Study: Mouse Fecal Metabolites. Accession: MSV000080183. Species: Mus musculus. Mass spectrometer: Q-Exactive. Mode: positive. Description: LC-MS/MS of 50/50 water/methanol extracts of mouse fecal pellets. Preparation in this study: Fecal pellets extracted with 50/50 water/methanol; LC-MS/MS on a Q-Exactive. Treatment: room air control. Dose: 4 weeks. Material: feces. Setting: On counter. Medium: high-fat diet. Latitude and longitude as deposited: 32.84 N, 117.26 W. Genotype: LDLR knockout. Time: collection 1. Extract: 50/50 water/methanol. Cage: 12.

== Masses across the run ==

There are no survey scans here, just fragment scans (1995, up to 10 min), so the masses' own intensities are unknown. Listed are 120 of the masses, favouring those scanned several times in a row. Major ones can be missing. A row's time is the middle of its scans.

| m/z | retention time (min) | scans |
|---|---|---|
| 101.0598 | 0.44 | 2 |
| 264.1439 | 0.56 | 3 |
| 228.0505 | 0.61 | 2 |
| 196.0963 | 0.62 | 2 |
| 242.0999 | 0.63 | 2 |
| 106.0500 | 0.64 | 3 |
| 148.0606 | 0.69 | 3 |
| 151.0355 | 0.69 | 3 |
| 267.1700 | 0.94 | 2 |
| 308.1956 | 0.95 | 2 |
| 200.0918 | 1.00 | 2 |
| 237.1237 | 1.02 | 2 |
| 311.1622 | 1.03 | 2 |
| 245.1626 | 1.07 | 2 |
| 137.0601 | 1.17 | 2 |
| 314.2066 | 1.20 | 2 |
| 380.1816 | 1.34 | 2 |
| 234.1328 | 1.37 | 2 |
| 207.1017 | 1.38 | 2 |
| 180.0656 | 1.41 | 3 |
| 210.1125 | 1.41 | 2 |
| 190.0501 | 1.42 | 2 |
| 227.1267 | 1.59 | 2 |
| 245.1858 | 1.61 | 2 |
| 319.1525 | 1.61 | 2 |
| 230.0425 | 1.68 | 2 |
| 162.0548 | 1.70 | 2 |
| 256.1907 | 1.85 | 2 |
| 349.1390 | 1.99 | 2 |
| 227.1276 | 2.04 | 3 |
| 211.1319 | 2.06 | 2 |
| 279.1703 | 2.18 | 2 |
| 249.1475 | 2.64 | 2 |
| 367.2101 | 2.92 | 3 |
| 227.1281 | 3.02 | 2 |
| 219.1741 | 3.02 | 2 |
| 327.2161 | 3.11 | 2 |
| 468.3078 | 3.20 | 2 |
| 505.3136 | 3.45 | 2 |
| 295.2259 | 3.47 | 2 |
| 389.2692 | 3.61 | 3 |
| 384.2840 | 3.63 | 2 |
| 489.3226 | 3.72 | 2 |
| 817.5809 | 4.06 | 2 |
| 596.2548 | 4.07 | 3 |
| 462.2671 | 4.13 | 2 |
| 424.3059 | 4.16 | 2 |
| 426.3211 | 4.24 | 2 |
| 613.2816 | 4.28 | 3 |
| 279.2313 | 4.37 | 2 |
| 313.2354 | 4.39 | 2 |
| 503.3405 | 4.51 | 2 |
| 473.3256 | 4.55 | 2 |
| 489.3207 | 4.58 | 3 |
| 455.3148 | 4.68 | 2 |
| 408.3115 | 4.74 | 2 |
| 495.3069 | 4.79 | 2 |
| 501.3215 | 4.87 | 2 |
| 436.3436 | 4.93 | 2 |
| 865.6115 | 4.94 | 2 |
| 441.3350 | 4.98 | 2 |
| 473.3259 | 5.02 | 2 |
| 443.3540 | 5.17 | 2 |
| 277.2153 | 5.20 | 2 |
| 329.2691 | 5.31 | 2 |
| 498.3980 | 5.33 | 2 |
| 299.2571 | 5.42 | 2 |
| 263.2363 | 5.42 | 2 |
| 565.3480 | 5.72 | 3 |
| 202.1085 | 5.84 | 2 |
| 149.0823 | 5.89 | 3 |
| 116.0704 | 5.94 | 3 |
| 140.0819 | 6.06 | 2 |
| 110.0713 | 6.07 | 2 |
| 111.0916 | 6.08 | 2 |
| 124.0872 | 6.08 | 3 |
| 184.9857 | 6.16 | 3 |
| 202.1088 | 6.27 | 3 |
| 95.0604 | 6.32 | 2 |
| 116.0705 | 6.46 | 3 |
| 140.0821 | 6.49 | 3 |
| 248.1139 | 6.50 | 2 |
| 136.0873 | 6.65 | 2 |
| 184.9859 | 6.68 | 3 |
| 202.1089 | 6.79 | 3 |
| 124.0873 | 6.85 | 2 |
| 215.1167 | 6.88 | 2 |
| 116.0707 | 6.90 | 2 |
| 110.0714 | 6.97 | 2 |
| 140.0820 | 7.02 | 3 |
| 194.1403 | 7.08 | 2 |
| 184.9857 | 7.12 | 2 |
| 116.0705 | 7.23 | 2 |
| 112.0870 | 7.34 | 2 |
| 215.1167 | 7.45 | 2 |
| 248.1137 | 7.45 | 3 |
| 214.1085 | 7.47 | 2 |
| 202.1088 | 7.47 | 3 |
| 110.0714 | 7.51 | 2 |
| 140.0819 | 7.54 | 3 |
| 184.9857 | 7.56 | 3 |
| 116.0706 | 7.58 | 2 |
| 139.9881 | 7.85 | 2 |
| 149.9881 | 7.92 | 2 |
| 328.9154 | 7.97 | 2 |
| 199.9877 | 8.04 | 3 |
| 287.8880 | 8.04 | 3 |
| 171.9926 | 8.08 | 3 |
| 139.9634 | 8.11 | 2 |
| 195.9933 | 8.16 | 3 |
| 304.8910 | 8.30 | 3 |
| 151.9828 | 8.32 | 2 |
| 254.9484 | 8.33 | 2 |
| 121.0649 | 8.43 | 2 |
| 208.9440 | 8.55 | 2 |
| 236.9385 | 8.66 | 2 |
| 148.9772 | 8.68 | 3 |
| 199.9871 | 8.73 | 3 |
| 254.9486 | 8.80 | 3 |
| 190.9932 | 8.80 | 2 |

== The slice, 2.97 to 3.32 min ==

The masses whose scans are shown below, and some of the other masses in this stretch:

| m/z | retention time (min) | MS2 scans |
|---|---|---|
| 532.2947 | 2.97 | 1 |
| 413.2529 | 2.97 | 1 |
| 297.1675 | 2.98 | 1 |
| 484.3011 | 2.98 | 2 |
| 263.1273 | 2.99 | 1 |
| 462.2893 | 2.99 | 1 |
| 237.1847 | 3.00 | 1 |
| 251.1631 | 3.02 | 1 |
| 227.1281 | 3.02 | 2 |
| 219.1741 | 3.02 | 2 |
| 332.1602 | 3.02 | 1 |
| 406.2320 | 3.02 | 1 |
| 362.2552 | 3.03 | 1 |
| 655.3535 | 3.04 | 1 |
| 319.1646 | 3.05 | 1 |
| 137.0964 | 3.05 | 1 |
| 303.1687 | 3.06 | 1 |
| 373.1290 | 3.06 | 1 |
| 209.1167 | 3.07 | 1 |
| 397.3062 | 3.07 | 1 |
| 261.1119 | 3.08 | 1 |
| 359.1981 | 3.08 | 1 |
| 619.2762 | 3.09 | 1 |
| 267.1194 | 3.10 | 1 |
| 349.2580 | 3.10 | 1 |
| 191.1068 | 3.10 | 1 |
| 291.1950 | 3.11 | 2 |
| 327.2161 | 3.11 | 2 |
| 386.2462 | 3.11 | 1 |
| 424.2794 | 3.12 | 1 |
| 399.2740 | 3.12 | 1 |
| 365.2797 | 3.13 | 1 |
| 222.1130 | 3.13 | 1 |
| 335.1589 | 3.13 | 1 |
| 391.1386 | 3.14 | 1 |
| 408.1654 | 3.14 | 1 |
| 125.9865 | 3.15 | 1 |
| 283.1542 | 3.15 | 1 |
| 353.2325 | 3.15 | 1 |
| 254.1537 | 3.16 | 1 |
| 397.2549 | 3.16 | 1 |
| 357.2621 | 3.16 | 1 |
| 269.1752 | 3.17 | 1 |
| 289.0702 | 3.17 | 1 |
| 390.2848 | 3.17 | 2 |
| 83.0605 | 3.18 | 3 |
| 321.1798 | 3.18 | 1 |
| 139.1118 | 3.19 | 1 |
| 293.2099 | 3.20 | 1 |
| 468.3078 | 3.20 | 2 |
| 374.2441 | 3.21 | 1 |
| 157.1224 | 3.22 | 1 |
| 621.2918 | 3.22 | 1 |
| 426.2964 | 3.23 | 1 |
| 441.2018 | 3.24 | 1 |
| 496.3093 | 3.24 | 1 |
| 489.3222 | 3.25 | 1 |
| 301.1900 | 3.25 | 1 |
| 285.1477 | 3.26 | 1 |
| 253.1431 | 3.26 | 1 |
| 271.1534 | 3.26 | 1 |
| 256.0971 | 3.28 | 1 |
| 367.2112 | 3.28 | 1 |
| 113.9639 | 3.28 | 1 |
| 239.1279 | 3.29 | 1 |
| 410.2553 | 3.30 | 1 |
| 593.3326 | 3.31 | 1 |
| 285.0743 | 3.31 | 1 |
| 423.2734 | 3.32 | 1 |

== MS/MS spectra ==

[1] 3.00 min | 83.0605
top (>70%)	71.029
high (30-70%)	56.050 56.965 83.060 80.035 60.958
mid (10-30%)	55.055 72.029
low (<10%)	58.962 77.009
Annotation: The ion is C4H7N2+. A better scan would help confirm this. Some main peaks are unassigned, so the spectrum may be mixed.

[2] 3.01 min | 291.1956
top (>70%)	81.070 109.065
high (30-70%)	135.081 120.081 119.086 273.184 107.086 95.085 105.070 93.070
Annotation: Losses from the precursor: H2O to 273.184. Small ions: 119.086 C9H11+, 107.086 C8H11+, 105.070 C8H9+, 95.085 C7H11+, 93.070 C7H9+, 81.070 C6H9+. No formula scored well. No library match.

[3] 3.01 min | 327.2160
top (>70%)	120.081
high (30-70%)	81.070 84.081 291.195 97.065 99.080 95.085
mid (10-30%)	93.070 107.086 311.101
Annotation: Losses from the precursor: 2 H2O to 291.195. Small ions: 120.081 C8H10N+, 107.086 C8H11+, 95.085 C7H11+, 93.070 C7H9+, 84.081 C5H10N+, 81.070 C6H9+. Possible markers: 120.081 (phenylalanine immonium), 84.081 (lysine or pipecolate immonium). No formula scored well. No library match.

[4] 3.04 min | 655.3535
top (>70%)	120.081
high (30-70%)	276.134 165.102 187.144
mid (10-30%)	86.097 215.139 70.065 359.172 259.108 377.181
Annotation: Small ions: 120.081 C8H10N+, 86.097 C5H12N+, 70.065 C4H8N+. Possible markers: 120.081 (phenylalanine immonium), 86.097 (leucine or isoleucine immonium). No formula scored well. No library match.

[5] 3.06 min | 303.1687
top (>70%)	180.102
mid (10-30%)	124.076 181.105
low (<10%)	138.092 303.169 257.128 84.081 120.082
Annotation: Tentative composition C17H23N2O3+. Estimated probability 0.53.
Annotated peaks:
- 124.076 = C7H10NO+ (C10H13NO2 lost)
- 180.102 = C10H14NO2+ (C7H9NO lost)
- 303.169 = C17H23N2O3+ precursor

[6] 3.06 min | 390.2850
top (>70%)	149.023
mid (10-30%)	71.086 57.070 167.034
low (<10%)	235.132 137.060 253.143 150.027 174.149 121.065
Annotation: Tentative composition C20H40NO6+. Another ion of the same compound would help confirm this. Estimated probability 0.88.
Annotated peaks:
- 57.070 = C4H9+
- 71.086 = C5H11+
- 121.065 = C8H9O+
- 137.060 = C8H9O2+
- 149.023 = C8H5O3+
- 167.034 = C8H7O4+
- 174.149 = C9H20NO2+

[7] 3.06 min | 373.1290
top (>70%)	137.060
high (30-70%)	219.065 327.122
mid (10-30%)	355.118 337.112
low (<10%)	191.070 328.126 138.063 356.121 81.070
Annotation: Likely formula C20H20O7 ([M+H]+, ion C20H21O7+). Estimated probability 0.81.
Annotated peaks:
- 81.070 = C6H9+
- 137.060 = C8H9O2+
- 191.070 = C11H11O3+ (C9H10O4 lost)
- 219.065 = C12H11O4+ (C8H10O3 lost)
- 327.122 = C19H19O5+ (CH2O2 lost)
- 355.118 = C20H19O6+ (H2O lost)

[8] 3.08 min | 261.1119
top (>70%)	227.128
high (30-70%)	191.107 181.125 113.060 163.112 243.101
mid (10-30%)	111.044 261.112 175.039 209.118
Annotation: Likely formula C15H16O4 ([M+H]+, ion C15H17O4+). Estimated probability 0.87.
Annotated peaks:
- 111.044 = C6H7O2+ (C9H10O2 lost)
- 113.060 = C6H9O2+ (C9H8O2 lost)
- 163.112 = C11H15O+ (C4H2O3 lost)
- 175.039 = C10H7O3+ (C5H10O lost)
- 191.107 = C12H15O2+ (C3H2O2 lost)
- 243.101 = C15H15O3+ (H2O lost)
- 261.112 = C15H17O4+ precursor

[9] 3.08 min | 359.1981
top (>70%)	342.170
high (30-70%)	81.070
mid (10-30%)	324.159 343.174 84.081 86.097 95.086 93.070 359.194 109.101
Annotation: The ion is C20H27N2O4+. A better scan would help confirm this. Estimated probability 0.94.
Annotated peaks:
- 81.070 = C6H9+
- 84.081 = C5H10N+
- 86.097 = C5H12N+
- 93.070 = C7H9+
- 95.086 = C7H11+
- 109.101 = C8H13+
- 324.159 = C20H22NO3+ (H2O + NH3 lost)
- 342.170 = C20H24NO4+ (NH3 lost)
- 359.194 = C20H27N2O4+ precursor

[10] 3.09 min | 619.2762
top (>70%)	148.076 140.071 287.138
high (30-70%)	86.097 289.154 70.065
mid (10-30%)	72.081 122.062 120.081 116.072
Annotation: Likely formula C33H38N4O8 ([M+H]+, ion C33H39N4O8+). Estimated probability 0.85. Likely class: Tetrapyrroles and derivatives. A better scan would help confirm this.
Annotated peaks:
- 70.065 = C4H8N+
- 72.081 = C4H10N+
- 86.097 = C5H12N+
- 120.081 = C8H10N+
- 140.071 = C7H10NO2+
- 148.076 = C9H10NO+
- 287.138 = C16H19N2O3+
- 289.154 = C16H21N2O3+
Candidates for C33H38N4O8 [M+H]+, with the chance of each:
- C=CC1=C(C)C(Cc2[nH]c(C3c4[nH]c(CC5NC(=O)C(C)=C5CCO)c(C)c4C(=O)C3C(=O)O)c(CCC(=O)O)c2C)NC1=O (in silico), p=16%
- something else, p=84%

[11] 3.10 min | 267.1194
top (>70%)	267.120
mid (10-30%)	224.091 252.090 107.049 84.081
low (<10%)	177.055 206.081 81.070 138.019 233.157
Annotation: Small ions: 81.070 C6H9+. No formula scored well. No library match.

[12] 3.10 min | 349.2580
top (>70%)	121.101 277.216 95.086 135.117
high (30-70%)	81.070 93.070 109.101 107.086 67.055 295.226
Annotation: Losses from the precursor: 3 H2O to 295.226. Small ions: 135.117 C10H15+, 121.101 C9H13+, 109.101 C8H13+, 107.086 C8H11+, 95.086 C7H11+, 93.070 C7H9+, 81.070 C6H9+, 67.055 C5H7+. No formula scored well. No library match.

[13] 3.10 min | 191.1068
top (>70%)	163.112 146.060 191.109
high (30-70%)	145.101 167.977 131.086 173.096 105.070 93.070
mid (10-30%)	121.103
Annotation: Losses from the precursor: H2O to 173.096, CO to 163.112, CH2O2 to 145.101, C2H4O2 to 131.086. Small ions: 145.101 C11H13+, 131.086 C10H11+, 105.070 C8H9+, 93.070 C7H9+. No formula scored well. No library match.

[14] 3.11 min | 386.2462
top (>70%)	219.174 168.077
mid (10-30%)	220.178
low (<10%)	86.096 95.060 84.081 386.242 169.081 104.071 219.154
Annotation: Small ions: 95.060 C5H7N2+, 86.096 C5H12N+, 84.081 C5H10N+. Formula candidates: C19H36N3O3S+, score 0.20. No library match.

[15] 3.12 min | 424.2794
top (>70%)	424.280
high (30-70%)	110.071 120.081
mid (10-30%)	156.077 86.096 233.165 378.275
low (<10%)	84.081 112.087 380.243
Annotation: Losses from the precursor: CH2O2 to 378.275. Formula candidates: C22H38N3O5+, score 0.69. If right, neutral C22H37N3O5, [M+H]+. Assuming C22H38N3O5+: assigned ions: 380.243 C21H34NO5+, 378.275 C21H36N3O3+, 233.165 C14H21N2O+, 156.077 C6H10N3O2+, 120.081 C8H10N+, 112.087 C5H10N3+, 110.071 C5H8N3+, 86.096 C5H12N+, 84.081 C5H10N+. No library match.

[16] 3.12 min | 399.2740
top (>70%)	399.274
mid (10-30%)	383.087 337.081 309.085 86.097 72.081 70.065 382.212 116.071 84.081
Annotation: Small ions: 116.071 C5H10NO2+, 86.097 C5H12N+, 84.081 C5H10N+, 72.081 C4H10N+, 70.065 C4H8N+. Possible markers: 86.097 (leucine or isoleucine immonium), 84.081 (lysine or pipecolate immonium), 70.065 (proline immonium). No formula scored well. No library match.

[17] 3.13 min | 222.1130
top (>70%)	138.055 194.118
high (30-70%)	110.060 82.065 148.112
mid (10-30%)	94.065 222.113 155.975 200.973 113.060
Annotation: Likely formula C12H15NO3 ([M+H]+, ion C12H16NO3+). Estimated probability 0.77.
Annotated peaks:
- 82.065 = C5H8N+ (C7H8O3 lost)
- 94.065 = C6H8N+ (C6H8O3 lost)
- 110.060 = C6H8NO+ (C6H8O2 lost)
- 113.060 = C6H9O2+ (C6H7NO lost)
- 138.055 = C7H8NO2+ (C5H8O lost)
- 148.112 = C10H14N+ (C2H2O3 lost)
- 194.118 = C11H16NO2+ (CO lost)
- 222.113 = C12H16NO3+ precursor
Candidates for C12H15NO3 [M+H]+, with the chance of each:
- CCC(C)C1C(=O)OCc2ccc(C=O)n21, p=42%
- Cc1ccc(C=O)n1C1C(=O)OC(C)C1C (in silico), p=3%
- something else, p=55%

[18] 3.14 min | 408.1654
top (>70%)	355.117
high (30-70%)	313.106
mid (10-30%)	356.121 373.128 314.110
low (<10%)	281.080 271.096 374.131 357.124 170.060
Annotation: [M+NH4]+ of C20H22O8; best candidate, uncertain: COc1cc(CCC(=O)O)cc(-c2cc(CCC(=O)O)cc(OC)c2O)c1O. Estimated probability 0.64. Likely class: Phenylpropanoic acids.
Annotated peaks:
- 271.096 = C16H15O4+ (C4H11NO4 lost)
- 281.080 = C17H13O4+
- 313.106 = C18H17O5+
- 355.117 = C20H19O6+ (2 H2O + NH3 lost)
- 373.128 = C20H21O7+ (H2O + NH3 lost)
Candidates for C20H22O8 [M+NH4]+, with the chance of each:
- COc1cc(CCC(=O)O)cc(-c2cc(CCC(=O)O)cc(OC)c2O)c1O, p=64%
- something else, p=36%

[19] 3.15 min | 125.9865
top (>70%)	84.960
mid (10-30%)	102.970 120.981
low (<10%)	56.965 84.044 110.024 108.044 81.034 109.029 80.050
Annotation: Likely calcium adduct ion: CaC3H4NO2+. Estimated probability 0.65.

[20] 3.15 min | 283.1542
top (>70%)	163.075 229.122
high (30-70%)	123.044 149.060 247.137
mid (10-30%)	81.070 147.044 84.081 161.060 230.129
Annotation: Losses from the precursor: 3 H2O to 229.122. Small ions: 84.081 C5H10N+, 81.070 C6H9+. Possible markers: 84.081 (lysine or pipecolate immonium). No formula scored well. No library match.

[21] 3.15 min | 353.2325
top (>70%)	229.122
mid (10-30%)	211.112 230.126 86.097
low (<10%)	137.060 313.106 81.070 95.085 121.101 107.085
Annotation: Small ions: 121.101 C9H13+, 107.085 C8H11+, 95.085 C7H11+, 86.097 C5H12N+, 81.070 C6H9+. No formula scored well. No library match.

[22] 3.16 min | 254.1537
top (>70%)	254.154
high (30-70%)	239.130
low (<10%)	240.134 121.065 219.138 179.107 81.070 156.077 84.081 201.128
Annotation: Tentative composition C17H20NO+. Estimated probability 0.74.
Annotated peaks:
- 81.070 = C6H9+ (C11H11NO lost)
- 84.081 = C5H10N+ (C12H10O lost)
- 121.065 = C8H9O+ (C9H11N lost)
- 254.154 = C17H20NO+ precursor

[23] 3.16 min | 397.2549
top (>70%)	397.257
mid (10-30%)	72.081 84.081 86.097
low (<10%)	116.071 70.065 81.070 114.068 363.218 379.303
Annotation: Small ions: 116.071 C5H10NO2+, 86.097 C5H12N+, 84.081 C5H10N+, 81.070 C6H9+, 72.081 C4H10N+, 70.065 C4H8N+. Possible markers: 86.097 (leucine or isoleucine immonium), 84.081 (lysine or pipecolate immonium), 70.065 (proline immonium). No formula scored well. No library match.

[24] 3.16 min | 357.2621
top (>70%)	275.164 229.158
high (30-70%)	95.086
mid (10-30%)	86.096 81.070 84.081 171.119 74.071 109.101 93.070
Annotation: Small ions: 109.101 C8H13+, 95.086 C7H11+, 93.070 C7H9+, 86.096 C5H12N+, 84.081 C5H10N+, 81.070 C6H9+, 74.071 C2H8N3+. Possible markers: 86.096 (leucine or isoleucine immonium), 84.081 (lysine or pipecolate immonium). No formula scored well. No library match.

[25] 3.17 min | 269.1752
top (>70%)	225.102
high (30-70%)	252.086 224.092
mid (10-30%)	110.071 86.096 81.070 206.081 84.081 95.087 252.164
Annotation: Small ions: 95.087 C7H11+, 86.096 C5H12N+, 84.081 C5H10N+, 81.070 C6H9+. Possible markers: 86.096 (leucine or isoleucine immonium), 84.081 (lysine or pipecolate immonium). No formula scored well. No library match.

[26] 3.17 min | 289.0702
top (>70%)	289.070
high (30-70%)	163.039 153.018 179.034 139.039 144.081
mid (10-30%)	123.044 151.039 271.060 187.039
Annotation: Losses from the precursor: H2O to 271.060. Formula candidates: C10H14ClN4O4+, score 0.19. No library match.

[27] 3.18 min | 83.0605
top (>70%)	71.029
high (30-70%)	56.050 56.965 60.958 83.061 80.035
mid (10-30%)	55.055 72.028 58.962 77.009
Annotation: The ion is C4H7N2+. A better scan would help confirm this. Some main peaks are unassigned, so the spectrum may be mixed.

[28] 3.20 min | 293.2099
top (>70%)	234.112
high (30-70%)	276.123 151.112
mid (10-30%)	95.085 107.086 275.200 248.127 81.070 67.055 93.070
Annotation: Losses from the precursor: H2O to 275.200. Small ions: 107.086 C8H11+, 95.085 C7H11+, 93.070 C7H9+, 81.070 C6H9+, 67.055 C5H7+. No formula scored well. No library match.

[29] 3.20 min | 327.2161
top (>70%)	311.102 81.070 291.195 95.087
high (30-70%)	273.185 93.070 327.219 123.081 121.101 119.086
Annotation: Losses from the precursor: 2 H2O to 291.195, 3 H2O to 273.185. Small ions: 121.101 C9H13+, 119.086 C9H11+, 95.087 C7H11+, 93.070 C7H9+, 81.070 C6H9+. No formula scored well. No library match.

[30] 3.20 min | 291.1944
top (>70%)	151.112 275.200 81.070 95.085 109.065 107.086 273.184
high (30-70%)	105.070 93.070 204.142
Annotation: Losses from the precursor: H2O to 273.184. Small ions: 107.086 C8H11+, 105.070 C8H9+, 95.085 C7H11+, 93.070 C7H9+, 81.070 C6H9+. No formula scored well. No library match.

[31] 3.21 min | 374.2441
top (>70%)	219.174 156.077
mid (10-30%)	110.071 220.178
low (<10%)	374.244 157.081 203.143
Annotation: Likely formula C21H31N3O3 ([M+H]+, ion C21H32N3O3+). Estimated probability 0.98. Likely class: Carboxylic acids and derivatives.
Annotated peaks:
- 110.071 = C5H8N3+
- 156.077 = C6H10N3O2+
- 219.174 = C15H23O+ (C6H9N3O2 lost)
- 374.244 = C21H32N3O3+ precursor
Candidates for C21H31N3O3 [M+H]+, with the chance of each:
- CC(C)(C)c1cc(CNC(Cc2cnc[nH]2)C(=O)O)cc(C(C)(C)C)c1O (in silico), p=20%
- something else, p=80%

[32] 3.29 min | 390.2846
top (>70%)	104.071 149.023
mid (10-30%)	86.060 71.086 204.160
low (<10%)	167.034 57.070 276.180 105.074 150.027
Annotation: Tentative composition C20H40NO6+. The call may need more than this one scan. Estimated probability 0.56.
Annotated peaks:
- 57.070 = C4H9+
- 71.086 = C5H11+
- 149.023 = C8H5O3+
- 167.034 = C8H7O4+
- 204.160 = C10H22NO3+ (C10H18O3 lost)
- 276.180 = C13H26NO5+ (C7H14O lost)

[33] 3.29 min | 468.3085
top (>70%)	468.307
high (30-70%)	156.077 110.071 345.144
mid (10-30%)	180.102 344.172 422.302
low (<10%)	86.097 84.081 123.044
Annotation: Tentative composition C24H42N3O6+. Estimated probability 0.70.
Annotated peaks:
- 84.081 = C5H10N+
- 86.097 = C5H12N+
- 110.071 = C5H8N3+
- 123.044 = C7H7O2+
- 156.077 = C6H10N3O2+
- 180.102 = C10H14NO2+
- 422.302 = C23H40N3O4+ (CH2O2 lost)
- 468.307 = C24H42N3O6+ precursor
Candidates for C24H41N3O6 [M+H]+, with the chance of each:
- CCCCCCCCC1OOC(CCCCCCCC(=O)NC(Cc2cnc[nH]2)C(=O)O)O1 (in silico), p=11%
- something else, p=89%

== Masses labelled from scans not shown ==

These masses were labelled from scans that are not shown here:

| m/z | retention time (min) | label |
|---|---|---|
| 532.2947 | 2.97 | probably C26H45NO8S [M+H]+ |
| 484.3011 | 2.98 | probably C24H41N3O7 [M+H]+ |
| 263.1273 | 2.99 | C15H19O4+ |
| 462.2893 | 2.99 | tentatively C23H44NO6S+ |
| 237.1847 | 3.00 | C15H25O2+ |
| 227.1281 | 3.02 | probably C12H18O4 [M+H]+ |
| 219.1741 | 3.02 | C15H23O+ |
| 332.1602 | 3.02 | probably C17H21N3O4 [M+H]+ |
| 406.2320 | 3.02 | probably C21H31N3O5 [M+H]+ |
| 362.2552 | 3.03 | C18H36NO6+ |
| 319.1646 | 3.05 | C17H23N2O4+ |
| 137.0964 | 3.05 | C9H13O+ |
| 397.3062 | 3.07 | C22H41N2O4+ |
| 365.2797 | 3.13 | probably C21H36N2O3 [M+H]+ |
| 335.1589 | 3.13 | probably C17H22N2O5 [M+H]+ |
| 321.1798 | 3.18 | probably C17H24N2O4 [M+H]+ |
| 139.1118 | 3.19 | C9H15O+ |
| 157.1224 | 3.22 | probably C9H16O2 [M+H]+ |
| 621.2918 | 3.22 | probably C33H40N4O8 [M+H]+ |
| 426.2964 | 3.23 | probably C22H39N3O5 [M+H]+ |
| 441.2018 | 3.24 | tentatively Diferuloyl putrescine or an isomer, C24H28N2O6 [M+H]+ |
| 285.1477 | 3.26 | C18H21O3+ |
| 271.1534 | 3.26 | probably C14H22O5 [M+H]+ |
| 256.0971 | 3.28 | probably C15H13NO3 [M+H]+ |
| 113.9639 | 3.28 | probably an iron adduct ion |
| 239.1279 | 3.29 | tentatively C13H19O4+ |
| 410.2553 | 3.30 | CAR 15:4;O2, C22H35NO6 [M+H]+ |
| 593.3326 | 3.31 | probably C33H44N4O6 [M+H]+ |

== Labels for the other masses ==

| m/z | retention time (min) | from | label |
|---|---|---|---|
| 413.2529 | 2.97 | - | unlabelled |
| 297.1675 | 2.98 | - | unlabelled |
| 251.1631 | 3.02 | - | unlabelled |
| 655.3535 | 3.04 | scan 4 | unlabelled |
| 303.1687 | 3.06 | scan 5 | tentatively C17H23N2O3+ |
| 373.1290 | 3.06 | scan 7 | probably C20H20O7 [M+H]+ |
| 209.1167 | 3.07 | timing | probably [M+H-H2O]+ of the molecule that gives 227.1281 (C12H18O4) |
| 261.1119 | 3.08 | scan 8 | probably C15H16O4 [M+H]+ |
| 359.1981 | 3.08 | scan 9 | probably C20H27N2O4+ |
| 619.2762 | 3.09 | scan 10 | probably C33H38N4O8 [M+H]+ |
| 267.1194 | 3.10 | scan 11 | unlabelled |
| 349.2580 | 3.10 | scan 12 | unlabelled |
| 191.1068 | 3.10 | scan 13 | unlabelled |
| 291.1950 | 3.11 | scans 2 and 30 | unlabelled |
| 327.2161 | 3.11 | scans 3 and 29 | unlabelled |
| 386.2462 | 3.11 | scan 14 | unlabelled |
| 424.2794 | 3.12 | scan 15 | unlabelled |
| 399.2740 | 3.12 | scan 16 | unlabelled |
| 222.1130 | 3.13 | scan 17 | probably C12H15NO3 [M+H]+ |
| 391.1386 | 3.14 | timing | probably [M+H]+ of the molecule that gives 408.1654 (C20H22O8) |
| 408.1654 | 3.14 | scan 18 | tentatively COc1cc(CCC(=O)O)cc(-c2cc(CCC(=O)O)cc(OC)c2O)c1O, C20H22O8 [M+NH4]+ |
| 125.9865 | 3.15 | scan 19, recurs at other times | probably a calcium adduct ion (perhaps background, or a peak's tail) |
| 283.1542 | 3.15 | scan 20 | unlabelled |
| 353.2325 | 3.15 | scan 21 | unlabelled |
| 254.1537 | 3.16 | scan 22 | tentatively C17H20NO+ |
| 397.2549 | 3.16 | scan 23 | unlabelled |
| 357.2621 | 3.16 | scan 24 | unlabelled |
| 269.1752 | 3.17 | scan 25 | unlabelled |
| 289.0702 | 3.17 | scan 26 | unlabelled |
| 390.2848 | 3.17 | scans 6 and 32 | tentatively C20H40NO6+ |
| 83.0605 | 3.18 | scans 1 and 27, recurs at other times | probably C4H7N2+ (the spectrum may be mixed) (perhaps background, or a peak's tail) |
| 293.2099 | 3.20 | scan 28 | unlabelled |
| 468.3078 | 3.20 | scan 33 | tentatively C24H42N3O6+ |
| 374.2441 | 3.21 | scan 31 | probably C21H31N3O3 [M+H]+ |
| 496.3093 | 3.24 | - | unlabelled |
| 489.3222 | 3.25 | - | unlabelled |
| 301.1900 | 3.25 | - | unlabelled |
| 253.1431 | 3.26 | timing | probably [M+H-H2O]+ of the molecule that gives 271.1534 (C14H22O5) |
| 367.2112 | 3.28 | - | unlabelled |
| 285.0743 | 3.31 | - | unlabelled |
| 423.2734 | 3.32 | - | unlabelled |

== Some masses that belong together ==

- At 3.02 min, 2 masses probably come from one molecule, C12H18O4: 227.1281 [M+H]+ and 209.1167 [M+H-H2O]+.
- At 3.14 min, 2 masses probably come from one molecule, tentatively COc1cc(CCC(=O)O)cc(-c2cc(CCC(=O)O)cc(OC)c2O)c1O (C20H22O8): 408.1654 [M+NH4]+ and 391.1386 [M+H]+.
- At 3.26 min, 2 masses probably come from one molecule, C14H22O5: 271.1534 [M+H]+ and 253.1431 [M+H-H2O]+.